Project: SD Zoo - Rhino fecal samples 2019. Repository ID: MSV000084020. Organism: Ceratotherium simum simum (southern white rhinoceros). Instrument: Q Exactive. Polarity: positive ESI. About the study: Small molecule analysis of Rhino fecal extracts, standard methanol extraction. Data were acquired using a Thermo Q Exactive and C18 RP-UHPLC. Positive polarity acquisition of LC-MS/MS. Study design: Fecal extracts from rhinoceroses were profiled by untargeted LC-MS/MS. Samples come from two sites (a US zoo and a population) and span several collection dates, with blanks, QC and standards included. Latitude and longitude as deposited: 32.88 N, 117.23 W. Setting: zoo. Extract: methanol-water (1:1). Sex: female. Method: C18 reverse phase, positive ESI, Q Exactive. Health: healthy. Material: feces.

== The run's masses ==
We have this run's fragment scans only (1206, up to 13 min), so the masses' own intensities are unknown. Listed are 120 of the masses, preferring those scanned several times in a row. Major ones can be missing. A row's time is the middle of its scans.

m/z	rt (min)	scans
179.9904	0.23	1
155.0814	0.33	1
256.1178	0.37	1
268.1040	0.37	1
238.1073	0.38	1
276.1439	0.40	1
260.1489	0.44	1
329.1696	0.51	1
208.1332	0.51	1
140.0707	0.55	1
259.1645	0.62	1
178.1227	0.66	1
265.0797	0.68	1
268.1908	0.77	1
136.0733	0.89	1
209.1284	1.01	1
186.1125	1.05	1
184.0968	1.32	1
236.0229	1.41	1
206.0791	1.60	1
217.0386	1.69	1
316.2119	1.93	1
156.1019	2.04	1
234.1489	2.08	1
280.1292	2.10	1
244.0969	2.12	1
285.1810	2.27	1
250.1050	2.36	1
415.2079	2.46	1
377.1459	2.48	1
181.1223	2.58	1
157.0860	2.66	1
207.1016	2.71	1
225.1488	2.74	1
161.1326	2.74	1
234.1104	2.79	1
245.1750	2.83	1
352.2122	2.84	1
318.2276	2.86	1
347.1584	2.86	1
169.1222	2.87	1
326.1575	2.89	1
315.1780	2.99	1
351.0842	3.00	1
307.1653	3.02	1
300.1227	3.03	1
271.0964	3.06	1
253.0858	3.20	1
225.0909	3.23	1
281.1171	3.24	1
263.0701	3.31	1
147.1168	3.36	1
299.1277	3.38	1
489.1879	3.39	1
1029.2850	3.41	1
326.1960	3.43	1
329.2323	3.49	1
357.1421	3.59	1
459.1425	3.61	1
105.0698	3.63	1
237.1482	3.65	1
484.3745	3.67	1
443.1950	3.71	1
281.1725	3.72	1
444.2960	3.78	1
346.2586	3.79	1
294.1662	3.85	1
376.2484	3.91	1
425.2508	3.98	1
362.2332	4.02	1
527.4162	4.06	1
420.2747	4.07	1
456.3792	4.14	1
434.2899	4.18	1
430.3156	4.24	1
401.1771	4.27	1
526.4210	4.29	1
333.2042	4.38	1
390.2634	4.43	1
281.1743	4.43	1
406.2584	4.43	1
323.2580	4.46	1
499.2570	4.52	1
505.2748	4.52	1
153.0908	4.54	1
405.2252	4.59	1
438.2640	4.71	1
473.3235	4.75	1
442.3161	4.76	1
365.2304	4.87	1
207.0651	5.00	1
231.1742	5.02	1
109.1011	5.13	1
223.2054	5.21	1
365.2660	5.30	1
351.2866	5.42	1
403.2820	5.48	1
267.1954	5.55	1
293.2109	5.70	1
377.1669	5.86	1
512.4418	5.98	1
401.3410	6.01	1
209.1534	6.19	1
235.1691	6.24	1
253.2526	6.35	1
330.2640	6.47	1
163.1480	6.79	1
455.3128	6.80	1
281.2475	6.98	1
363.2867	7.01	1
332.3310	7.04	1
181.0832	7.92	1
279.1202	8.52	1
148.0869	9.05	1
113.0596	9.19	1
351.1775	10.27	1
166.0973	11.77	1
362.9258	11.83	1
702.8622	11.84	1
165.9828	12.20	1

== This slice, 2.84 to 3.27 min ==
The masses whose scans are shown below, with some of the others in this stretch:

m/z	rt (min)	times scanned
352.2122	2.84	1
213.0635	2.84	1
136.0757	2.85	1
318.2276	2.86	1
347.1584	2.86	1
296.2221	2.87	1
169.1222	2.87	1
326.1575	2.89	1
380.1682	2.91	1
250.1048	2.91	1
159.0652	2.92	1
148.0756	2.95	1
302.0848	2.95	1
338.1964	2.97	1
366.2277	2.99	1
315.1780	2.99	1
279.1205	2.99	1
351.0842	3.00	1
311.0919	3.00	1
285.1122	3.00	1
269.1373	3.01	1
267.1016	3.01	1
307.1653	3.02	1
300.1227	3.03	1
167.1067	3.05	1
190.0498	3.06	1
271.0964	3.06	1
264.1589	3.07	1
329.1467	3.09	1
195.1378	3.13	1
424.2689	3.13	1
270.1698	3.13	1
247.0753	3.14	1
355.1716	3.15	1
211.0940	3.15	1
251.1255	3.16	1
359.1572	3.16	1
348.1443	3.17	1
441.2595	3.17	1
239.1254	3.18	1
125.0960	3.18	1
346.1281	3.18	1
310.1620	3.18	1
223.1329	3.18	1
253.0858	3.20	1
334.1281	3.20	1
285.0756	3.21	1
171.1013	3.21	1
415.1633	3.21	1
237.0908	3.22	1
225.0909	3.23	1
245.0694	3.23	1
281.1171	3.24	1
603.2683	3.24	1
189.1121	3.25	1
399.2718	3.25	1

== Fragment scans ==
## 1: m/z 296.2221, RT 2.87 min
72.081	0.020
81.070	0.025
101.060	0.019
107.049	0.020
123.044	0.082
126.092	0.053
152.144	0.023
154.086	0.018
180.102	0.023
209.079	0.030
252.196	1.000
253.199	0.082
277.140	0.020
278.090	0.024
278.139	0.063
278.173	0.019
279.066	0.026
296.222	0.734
Best ion formula, uncertain: C17H30NO3+. Confidence 0.65.
Peaks: m/z 296.222 C17H30NO3+ (precursor) | m/z 252.196 C15H26NO2+ (C2H4O lost) | m/z 126.092 C7H12NO+ (C10H18O2 lost) | m/z 123.044 C7H7O2+ (C10H23NO lost)

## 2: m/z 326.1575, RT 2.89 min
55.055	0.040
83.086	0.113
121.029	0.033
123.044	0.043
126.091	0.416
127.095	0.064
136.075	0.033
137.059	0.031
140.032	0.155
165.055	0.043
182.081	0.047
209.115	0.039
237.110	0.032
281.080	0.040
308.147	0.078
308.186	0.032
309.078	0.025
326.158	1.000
Best ion formula, uncertain: C14H25NNaO6+. Confidence 0.57.
Peaks: m/z 326.158 C14H25NNaO6+ (precursor) | m/z 308.147 C14H23NNaO5+ (H2O lost) | m/z 237.110 C11H18NaO4+ (C3H7NO2 lost) | m/z 209.115 C10H18NaO3+ (C4H7NO3 lost) | m/z 182.081 C9H12NO3+ | m/z 165.055 C9H9O3+ | m/z 140.032 C4H7NNaO3+ (C10H18O3 lost) | m/z 137.059 C8H9O2+ | m/z 136.075 C8H10NO+ | m/z 126.091 C7H12NO+ | m/z 123.044 C7H7O2+ | m/z 121.029 C7H5O2+ | m/z 83.086 C6H11+ | m/z 55.055 C4H7+

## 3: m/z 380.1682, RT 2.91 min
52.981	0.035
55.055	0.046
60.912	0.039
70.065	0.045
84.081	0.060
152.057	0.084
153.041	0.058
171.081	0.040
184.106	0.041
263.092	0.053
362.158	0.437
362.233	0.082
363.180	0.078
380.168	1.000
Formula candidates: C17H27NNaO7+ 0.51. Top candidate: [M+Na]+ of C17H27NO7. If C17H27NNaO7+: assigned product ions: 362.158 C17H25NNaO6+, 263.092 C14H15O5+, 171.081 C12H11O+, 84.081 C5H10N+, 70.065 C4H8N+, 55.055 C4H7+. Neutral losses: H2O to 362.158.

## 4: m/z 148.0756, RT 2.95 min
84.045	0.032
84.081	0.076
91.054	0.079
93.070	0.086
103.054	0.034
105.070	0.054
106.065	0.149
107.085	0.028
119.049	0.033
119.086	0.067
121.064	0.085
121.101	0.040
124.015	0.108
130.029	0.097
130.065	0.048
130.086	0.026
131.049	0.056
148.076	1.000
The ion is C9H10NO+. Confidence 0.98.
Peaks: m/z 148.076 C9H10NO+ (precursor) | m/z 131.049 C9H7O+ (NH3 lost) | m/z 130.065 C9H8N+ (H2O lost) | m/z 121.064 C8H9O+ (HCN lost) | m/z 119.049 C8H7O+ (CH3N lost) | m/z 106.065 C7H8N+ (C2H2O lost) | m/z 105.070 C8H9+ (HNCO lost) | m/z 103.054 C8H7+ (CH3NO lost) | m/z 93.070 C7H9+ (C2HNO lost) | m/z 91.054 C7H7+ (C2H3NO lost) | m/z 84.045 C4H6NO+ (C5H4 lost)
Ranked candidates for C9H9NO [M+H]+: O=C1CCc2ccccc2N1, p=0.13 | 2,3-dihydro-1H-quinolin-4-one, O=C1CCNc2ccccc21, p=0.04 | Indole-3-carbinol, OCc1c[nH]c2ccccc12, p=0.04 | not listed, p=0.79

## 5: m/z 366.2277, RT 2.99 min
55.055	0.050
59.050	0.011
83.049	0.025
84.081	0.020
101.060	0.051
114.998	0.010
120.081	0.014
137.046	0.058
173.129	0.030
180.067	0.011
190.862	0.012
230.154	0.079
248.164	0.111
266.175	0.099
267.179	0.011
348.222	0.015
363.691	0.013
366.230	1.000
Best ion formula, uncertain: C20H32NO5+. Confidence 0.85.
Peaks: m/z 366.230 C20H32NO5+ (precursor) | m/z 266.175 C15H24NO3+ (C5H8O2 lost) | m/z 248.164 C15H22NO2+ (C5H10O3 lost) | m/z 230.154 C15H20NO+ (C5H12O4 lost) | m/z 120.081 C8H10N+ | m/z 101.060 C5H9O2+ | m/z 84.081 C5H10N+ | m/z 83.049 C5H7O+ | m/z 59.050 C3H7O+ | m/z 55.055 C4H7+

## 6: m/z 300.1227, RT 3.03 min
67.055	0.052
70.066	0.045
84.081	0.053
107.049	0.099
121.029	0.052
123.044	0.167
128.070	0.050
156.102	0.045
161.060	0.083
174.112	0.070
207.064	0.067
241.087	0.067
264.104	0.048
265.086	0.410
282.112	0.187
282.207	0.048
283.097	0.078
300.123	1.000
The ion is C17H18NO4+. Confidence 0.97.
Peaks: m/z 300.123 C17H18NO4+ (precursor) | m/z 283.097 C17H15O4+ (NH3 lost) | m/z 282.112 C17H16NO3+ (H2O lost) | m/z 265.086 C17H13O3+ (H2O + NH3 lost) | m/z 241.087 C15H13O3+ (C2H5NO lost) | m/z 207.064 C11H11O4+ (C6H7N lost) | m/z 161.060 C10H9O2+ (C7H9NO2 lost) | m/z 123.044 C7H7O2+ (C10H11NO2 lost) | m/z 121.029 C7H5O2+ (C10H13NO2 lost) | m/z 107.049 C7H7O+ (C10H11NO3 lost) | m/z 67.055 C5H7+

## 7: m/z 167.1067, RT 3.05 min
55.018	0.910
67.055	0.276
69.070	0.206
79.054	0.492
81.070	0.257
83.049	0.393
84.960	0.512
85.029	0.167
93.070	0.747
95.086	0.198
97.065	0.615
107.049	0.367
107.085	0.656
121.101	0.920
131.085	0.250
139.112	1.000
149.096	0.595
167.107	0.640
The ion is C10H15O2+. Confidence 1.00.
Peaks: m/z 167.107 C10H15O2+ (precursor) | m/z 149.096 C10H13O+ (H2O lost) | m/z 139.112 C9H15O+ (CO lost) | m/z 131.085 C10H11+ (2 H2O lost) | m/z 121.101 C9H13+ (CH2O2 lost) | m/z 107.085 C8H11+ (C2H4O2 lost) | m/z 107.049 C7H7O+ (C3H8O lost) | m/z 97.065 C6H9O+ (C4H6O lost) | m/z 95.086 C7H11+ (C3H4O2 lost) | m/z 93.070 C7H9+ (C3H6O2 lost) | m/z 85.029 C4H5O2+ (C6H10 lost) | m/z 83.049 C5H7O+ (C5H8O lost) | m/z 81.070 C6H9+ (C4H6O2 lost) | m/z 79.054 C6H7+ (C4H8O2 lost) | m/z 69.070 C5H9+ (C5H6O2 lost) | m/z 67.055 C5H7+ (C5H8O2 lost) | m/z 55.018 C3H3O+ (C7H12O lost)

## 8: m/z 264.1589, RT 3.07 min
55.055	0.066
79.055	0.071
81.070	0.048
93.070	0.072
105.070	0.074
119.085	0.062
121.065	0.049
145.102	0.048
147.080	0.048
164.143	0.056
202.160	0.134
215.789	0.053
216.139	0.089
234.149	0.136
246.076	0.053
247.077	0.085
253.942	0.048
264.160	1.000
Best ion formula, uncertain: C15H22NO3+. Confidence 0.76.
Peaks: m/z 264.160 C15H22NO3+ (precursor) | m/z 234.149 C14H20NO2+ (CH2O lost) | m/z 216.139 C14H18NO+ (CH4O2 lost) | m/z 202.160 C14H20N+ (CH2O3 lost) | m/z 164.143 C11H18N+ (C4H4O3 lost) | m/z 147.080 C10H11O+ (C5H11NO2 lost) | m/z 145.102 C11H13+ (C4H9NO3 lost) | m/z 121.065 C8H9O+ (C7H13NO2 lost) | m/z 119.085 C9H11+ (C6H11NO3 lost) | m/z 105.070 C8H9+ (C7H13NO3 lost) | m/z 93.070 C7H9+ (C8H13NO3 lost) | m/z 81.070 C6H9+ (C9H13NO3 lost) | m/z 79.055 C6H7+ (C9H15NO3 lost) | m/z 55.055 C4H7+

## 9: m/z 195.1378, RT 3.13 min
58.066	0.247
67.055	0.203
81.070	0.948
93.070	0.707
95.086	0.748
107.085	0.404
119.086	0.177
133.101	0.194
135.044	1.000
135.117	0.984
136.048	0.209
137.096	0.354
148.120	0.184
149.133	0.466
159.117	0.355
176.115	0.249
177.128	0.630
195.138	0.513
The ion is C12H19O2+. Confidence 1.00.
Peaks: m/z 195.138 C12H19O2+ (precursor) | m/z 177.128 C12H17O+ (H2O lost) | m/z 159.117 C12H15+ (2 H2O lost) | m/z 149.133 C11H17+ (CH2O2 lost) | m/z 137.096 C9H13O+ (C3H6O lost) | m/z 135.117 C10H15+ (C2H4O2 lost) | m/z 133.101 C10H13+ (C2H6O2 lost) | m/z 119.086 C9H11+ (C3H8O2 lost) | m/z 107.085 C8H11+ (C4H8O2 lost) | m/z 95.086 C7H11+ (C5H8O2 lost) | m/z 93.070 C7H9+ (C5H10O2 lost) | m/z 81.070 C6H9+ (C6H10O2 lost) | m/z 67.055 C5H7+ (C7H12O2 lost)

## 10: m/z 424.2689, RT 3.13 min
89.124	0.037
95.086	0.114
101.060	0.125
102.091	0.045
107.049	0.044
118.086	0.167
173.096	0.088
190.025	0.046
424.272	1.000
Best ion formula, uncertain: C23H38NO6+. Confidence 0.53.
Peaks: m/z 424.272 C23H38NO6+ (precursor) | m/z 190.025 C10H6O4+• | m/z 173.096 C12H13O+ | m/z 118.086 C5H12NO2+ | m/z 107.049 C7H7O+ | m/z 102.091 C5H12NO+ | m/z 101.060 C5H9O2+ | m/z 95.086 C7H11+

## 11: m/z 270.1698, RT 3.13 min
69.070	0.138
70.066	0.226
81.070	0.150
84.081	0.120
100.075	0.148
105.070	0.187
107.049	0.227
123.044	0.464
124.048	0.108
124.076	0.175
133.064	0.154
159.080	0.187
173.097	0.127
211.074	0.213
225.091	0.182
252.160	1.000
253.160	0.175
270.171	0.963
The ion is C14H24NO4+. Confidence 0.99.
Peaks: m/z 270.171 C14H24NO4+ (precursor) | m/z 252.160 C14H22NO3+ (H2O lost) | m/z 173.097 C12H13O+ | m/z 159.080 C11H11O+ | m/z 133.064 C9H9O+ | m/z 123.044 C7H7O2+ (C7H17NO2 lost) | m/z 107.049 C7H7O+ (C7H17NO3 lost) | m/z 105.070 C8H9+ (C6H15NO4 lost) | m/z 81.070 C6H9+ (C8H15NO4 lost) | m/z 69.070 C5H9+

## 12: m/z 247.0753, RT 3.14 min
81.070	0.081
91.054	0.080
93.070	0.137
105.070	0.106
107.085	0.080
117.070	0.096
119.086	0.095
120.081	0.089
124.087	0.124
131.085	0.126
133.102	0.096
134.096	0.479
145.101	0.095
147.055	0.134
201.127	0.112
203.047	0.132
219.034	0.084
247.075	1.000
Small ions: 120.081 C8H10N+, 119.086 C9H11+, 107.085 C8H11+, 105.070 C8H9+, 93.070 C7H9+, 91.054 C7H7+, 81.070 C6H9+. Often a marker: 120.081 (phenylalanine immonium), 91.054 (benzyl or tropylium); isomers are possible.

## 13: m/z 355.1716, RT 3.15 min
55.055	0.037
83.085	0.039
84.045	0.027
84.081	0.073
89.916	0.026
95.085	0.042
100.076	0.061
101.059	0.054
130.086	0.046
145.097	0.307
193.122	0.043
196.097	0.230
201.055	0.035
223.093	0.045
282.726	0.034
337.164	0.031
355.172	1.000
Formula candidates: C13H27N2O9+ 0.39. Small ions: 145.097 C6H13N2O2+, 130.086 C6H12NO2+, 101.059 C5H9O2+, 100.076 C5H10NO+, 95.085 C7H11+, 84.081 C5H10N+, 83.085 C6H11+, 55.055 C4H7+. Often a marker: 84.081 (lysine or pipecolate immonium); isomers are possible.

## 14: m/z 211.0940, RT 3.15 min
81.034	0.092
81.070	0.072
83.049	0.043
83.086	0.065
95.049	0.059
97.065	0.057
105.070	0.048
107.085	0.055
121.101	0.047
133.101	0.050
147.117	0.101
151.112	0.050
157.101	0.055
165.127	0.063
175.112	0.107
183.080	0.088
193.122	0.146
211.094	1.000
Ion C9H16NaO4+, likely [M+Na]+ of C9H16O4; structure open. Confidence 0.74.
Peaks: m/z 211.094 C9H16NaO4+ (precursor) | m/z 107.085 C8H11+ | m/z 105.070 C8H9+ | m/z 97.065 C6H9O+ (C3H7NaO3 lost) | m/z 95.049 C6H7O+ | m/z 83.086 C6H11+ (C3H5NaO4 lost) | m/z 83.049 C5H7O+ (C4H9NaO3 lost) | m/z 81.070 C6H9+ (C3H7NaO4 lost) | m/z 81.034 C5H5O+
Ranked candidates for C9H16O4 [M+Na]+: Azelaic acid, O=C(O)CCCCCCCC(=O)O, p=0.09 | Suberic acid monomethyl ester, COC(=O)CCCCCCC(=O)O, p=0.04 | not listed, p=0.87

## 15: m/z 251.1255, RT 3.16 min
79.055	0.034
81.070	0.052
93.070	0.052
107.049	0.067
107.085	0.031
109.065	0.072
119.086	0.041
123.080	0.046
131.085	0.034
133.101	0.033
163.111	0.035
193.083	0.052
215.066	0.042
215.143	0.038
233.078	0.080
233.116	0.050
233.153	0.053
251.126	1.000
Best ion formula, uncertain: C12H20NaO4+. A better scan would help confirm this. Confidence 0.84.
Peaks: m/z 251.126 C12H20NaO4+ (precursor) | m/z 233.116 C12H18NaO3+ (H2O lost) | m/z 193.083 C9H14NaO3+ (C3H6O lost) | m/z 133.101 C10H13+ | m/z 131.085 C10H11+ | m/z 123.080 C8H11O+ (C4H9NaO3 lost) | m/z 119.086 C9H11+ | m/z 109.065 C7H9O+ (C5H11NaO3 lost) | m/z 107.085 C8H11+ (C4H9NaO4 lost) | m/z 107.049 C7H7O+ | m/z 93.070 C7H9+ (C5H11NaO4 lost) | m/z 81.070 C6H9+ (C6H11NaO4 lost) | m/z 79.055 C6H7+ (C6H13NaO4 lost)

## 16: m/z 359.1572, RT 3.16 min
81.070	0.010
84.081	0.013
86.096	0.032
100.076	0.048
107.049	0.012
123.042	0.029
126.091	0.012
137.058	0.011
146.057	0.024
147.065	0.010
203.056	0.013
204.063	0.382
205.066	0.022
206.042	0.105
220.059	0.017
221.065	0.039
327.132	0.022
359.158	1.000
Best ion formula, uncertain: C17H24N2NaO5+. Confidence 0.62.
Peaks: m/z 359.158 C17H24N2NaO5+ (precursor) | m/z 327.132 C16H20N2NaO4+ (CH4O lost) | m/z 221.065 C9H12NNaO4+• | m/z 220.059 C9H11NNaO4+ (C8H13NO lost) | m/z 206.042 C8H9NNaO4+ (C9H15NO lost) | m/z 204.063 C9H11NNaO3+ (C8H13NO2 lost) | m/z 146.057 C7H9NNaO+ | m/z 123.042 C5H8NaO2+ | m/z 100.076 C5H10NO+ | m/z 86.096 C5H12N+

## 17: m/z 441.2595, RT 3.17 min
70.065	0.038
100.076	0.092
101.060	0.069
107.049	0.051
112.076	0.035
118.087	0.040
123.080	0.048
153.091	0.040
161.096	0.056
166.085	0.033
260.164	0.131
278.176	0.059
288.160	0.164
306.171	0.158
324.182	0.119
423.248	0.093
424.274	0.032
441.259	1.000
Formula candidates: C22H37N2O7+ 0.94. If C22H37N2O7+: assigned product ions: 423.248 C22H35N2O6+, 306.171 C17H24NO4+, 278.176 C16H24NO3+, 260.164 C16H22NO2+, 166.085 C9H12NO2+, 161.096 C11H13O+, 153.091 C9H13O2+, 123.080 C8H11O+, 118.087 C5H12NO2+, 112.076 C6H10NO+, 107.049 C7H7O+, 101.060 C5H9O2+, 100.076 C5H10NO+, 70.065 C4H8N+. Neutral losses: H2O to 423.248.

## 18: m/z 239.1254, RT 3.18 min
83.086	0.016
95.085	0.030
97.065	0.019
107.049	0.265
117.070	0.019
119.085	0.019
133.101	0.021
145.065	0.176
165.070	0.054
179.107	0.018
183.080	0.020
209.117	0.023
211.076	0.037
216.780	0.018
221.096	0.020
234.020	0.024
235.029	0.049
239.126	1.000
Best ion formula, uncertain: C11H20NaO4+.

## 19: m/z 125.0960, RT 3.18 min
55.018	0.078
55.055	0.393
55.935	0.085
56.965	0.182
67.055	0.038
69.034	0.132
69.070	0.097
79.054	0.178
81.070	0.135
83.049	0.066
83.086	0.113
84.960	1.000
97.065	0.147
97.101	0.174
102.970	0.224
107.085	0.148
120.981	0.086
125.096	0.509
Ion C8H13O+, likely [M+H]+ of C8H12O; structure open. Confidence 0.75.
Peaks: m/z 125.096 C8H13O+ (precursor) | m/z 107.085 C8H11+ (H2O lost) | m/z 97.101 C7H13+ (CO lost) | m/z 97.065 C6H9O+ (C2H4 lost) | m/z 83.086 C6H11+ (C2H2O lost) | m/z 83.049 C5H7O+ (C3H6 lost) | m/z 81.070 C6H9+ (C2H4O lost) | m/z 79.054 C6H7+ (C2H6O lost) | m/z 69.070 C5H9+ (C3H4O lost) | m/z 69.034 C4H5O+ (C4H8 lost) | m/z 55.055 C4H7+ (C4H6O lost) | m/z 55.018 C3H3O+ (C5H10 lost)

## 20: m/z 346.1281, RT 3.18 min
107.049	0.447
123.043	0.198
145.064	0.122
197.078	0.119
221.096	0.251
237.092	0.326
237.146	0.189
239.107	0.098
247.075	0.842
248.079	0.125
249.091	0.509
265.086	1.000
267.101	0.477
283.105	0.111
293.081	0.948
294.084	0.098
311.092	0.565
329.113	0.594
Ion C18H20NO6+, likely [M+NH4]+ of C18H16O6; structure open. Confidence 0.98.
Peaks: m/z 311.092 C18H15O5+ (H2O + NH3 lost) | m/z 293.081 C18H13O4+ (2 H2O + NH3 lost) | m/z 283.105 C13H17NO6+• | m/z 267.101 C17H15O3+ (CH5NO3 lost) | m/z 265.086 C17H13O3+ | m/z 249.091 C17H13O2+ | m/z 247.075 C17H11O2+ | m/z 239.107 C16H15O2+ (C2H5NO4 lost) | m/z 237.092 C16H13O2+ (C2H7NO4 lost) | m/z 221.096 C16H13O+ (C2H7NO5 lost) | m/z 145.064 C10H9O+ | m/z 123.043 C7H7O2+ | m/z 107.049 C7H7O+

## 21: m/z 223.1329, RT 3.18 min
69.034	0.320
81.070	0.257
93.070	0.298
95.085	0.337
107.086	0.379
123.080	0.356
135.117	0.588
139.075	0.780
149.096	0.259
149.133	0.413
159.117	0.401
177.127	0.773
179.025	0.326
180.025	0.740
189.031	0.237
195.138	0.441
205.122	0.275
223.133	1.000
The ion is C13H19O3+. Confidence 1.00.
Peaks: m/z 223.133 C13H19O3+ (precursor) | m/z 205.122 C13H17O2+ (H2O lost) | m/z 195.138 C12H19O2+ (CO lost) | m/z 177.127 C12H17O+ (CH2O2 lost) | m/z 159.117 C12H15+ (CH2O2 + H2O lost) | m/z 149.133 C11H17+ (C2H2O3 lost) | m/z 149.096 C10H13O+ (C3H6O2 lost) | m/z 139.075 C8H11O2+ (C5H8O lost) | m/z 135.117 C10H15+ (C3H4O3 lost) | m/z 123.080 C8H11O+ (C5H8O2 lost) | m/z 107.086 C8H11+ (C5H8O3 lost) | m/z 95.085 C7H11+ (C6H8O3 lost) | m/z 93.070 C7H9+ (C6H10O3 lost) | m/z 81.070 C6H9+ (C7H10O3 lost) | m/z 69.034 C4H5O+ (C9H14O2 lost)

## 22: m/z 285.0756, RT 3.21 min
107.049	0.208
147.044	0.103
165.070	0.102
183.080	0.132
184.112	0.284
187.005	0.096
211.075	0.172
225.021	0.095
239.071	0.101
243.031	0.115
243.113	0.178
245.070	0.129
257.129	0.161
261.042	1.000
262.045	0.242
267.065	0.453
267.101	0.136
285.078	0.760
The ion is C16H13O5+. A better scan would help confirm this.

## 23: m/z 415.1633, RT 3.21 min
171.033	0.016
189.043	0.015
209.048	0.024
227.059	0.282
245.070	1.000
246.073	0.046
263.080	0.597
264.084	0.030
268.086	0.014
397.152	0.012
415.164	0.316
Not annotated.

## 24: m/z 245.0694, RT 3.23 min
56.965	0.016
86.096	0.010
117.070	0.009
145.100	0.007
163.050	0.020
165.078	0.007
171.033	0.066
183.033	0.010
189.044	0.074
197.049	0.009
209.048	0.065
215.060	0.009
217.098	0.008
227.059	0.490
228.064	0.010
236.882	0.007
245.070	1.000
Reads as metal adduct ion. Confidence 0.92.

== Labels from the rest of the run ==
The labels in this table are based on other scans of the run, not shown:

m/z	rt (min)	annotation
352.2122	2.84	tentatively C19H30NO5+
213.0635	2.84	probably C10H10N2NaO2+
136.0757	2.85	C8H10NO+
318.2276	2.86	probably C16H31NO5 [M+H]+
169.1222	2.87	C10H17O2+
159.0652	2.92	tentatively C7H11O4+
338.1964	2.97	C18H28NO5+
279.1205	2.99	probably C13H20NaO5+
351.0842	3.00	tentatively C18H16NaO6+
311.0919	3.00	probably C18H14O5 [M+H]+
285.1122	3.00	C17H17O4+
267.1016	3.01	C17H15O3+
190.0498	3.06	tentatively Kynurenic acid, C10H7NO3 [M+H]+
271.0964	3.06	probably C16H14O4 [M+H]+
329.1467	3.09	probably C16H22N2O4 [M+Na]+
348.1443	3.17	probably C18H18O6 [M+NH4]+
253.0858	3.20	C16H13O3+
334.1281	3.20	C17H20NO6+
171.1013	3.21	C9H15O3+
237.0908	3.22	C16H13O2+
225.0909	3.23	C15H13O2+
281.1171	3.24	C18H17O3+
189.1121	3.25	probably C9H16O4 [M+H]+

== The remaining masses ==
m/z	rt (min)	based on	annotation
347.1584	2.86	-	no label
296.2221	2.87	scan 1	tentatively C17H30NO3+
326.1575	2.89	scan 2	tentatively C14H25NNaO6+
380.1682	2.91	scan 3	no label
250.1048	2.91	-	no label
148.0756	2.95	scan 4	C9H10NO+
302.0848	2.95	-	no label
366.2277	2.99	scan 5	tentatively C20H32NO5+
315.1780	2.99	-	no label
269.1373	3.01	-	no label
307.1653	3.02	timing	probably [M+H]+ of the molecule that gives 329.1467 (C16H22N2O4)
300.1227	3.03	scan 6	C17H18NO4+
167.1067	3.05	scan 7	C10H15O2+
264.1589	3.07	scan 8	tentatively C15H22NO3+
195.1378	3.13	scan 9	C12H19O2+
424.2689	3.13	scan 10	tentatively C23H38NO6+
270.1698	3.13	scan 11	C14H24NO4+
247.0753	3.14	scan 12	no label
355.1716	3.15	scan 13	no label
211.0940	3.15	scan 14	probably C9H16O4 [M+Na]+
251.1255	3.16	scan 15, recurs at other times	tentatively C12H20NaO4+ (perhaps background, or a peak's tail)
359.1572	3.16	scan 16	tentatively C17H24N2NaO5+
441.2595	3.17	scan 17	no label
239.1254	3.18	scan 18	tentatively C11H20NaO4+
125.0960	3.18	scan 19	probably C8H12O [M+H]+
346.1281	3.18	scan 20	probably C18H16O6 [M+NH4]+
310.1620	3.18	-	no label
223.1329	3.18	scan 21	C13H19O3+
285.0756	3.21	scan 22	probably C16H13O5+
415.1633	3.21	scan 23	no label
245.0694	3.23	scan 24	probably a metal adduct ion
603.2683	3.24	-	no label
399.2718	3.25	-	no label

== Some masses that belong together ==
- At 3.09 min, 2 masses probably come from one molecule, C16H22N2O4: 329.1467 [M+Na]+ and 307.1653 [M+H]+.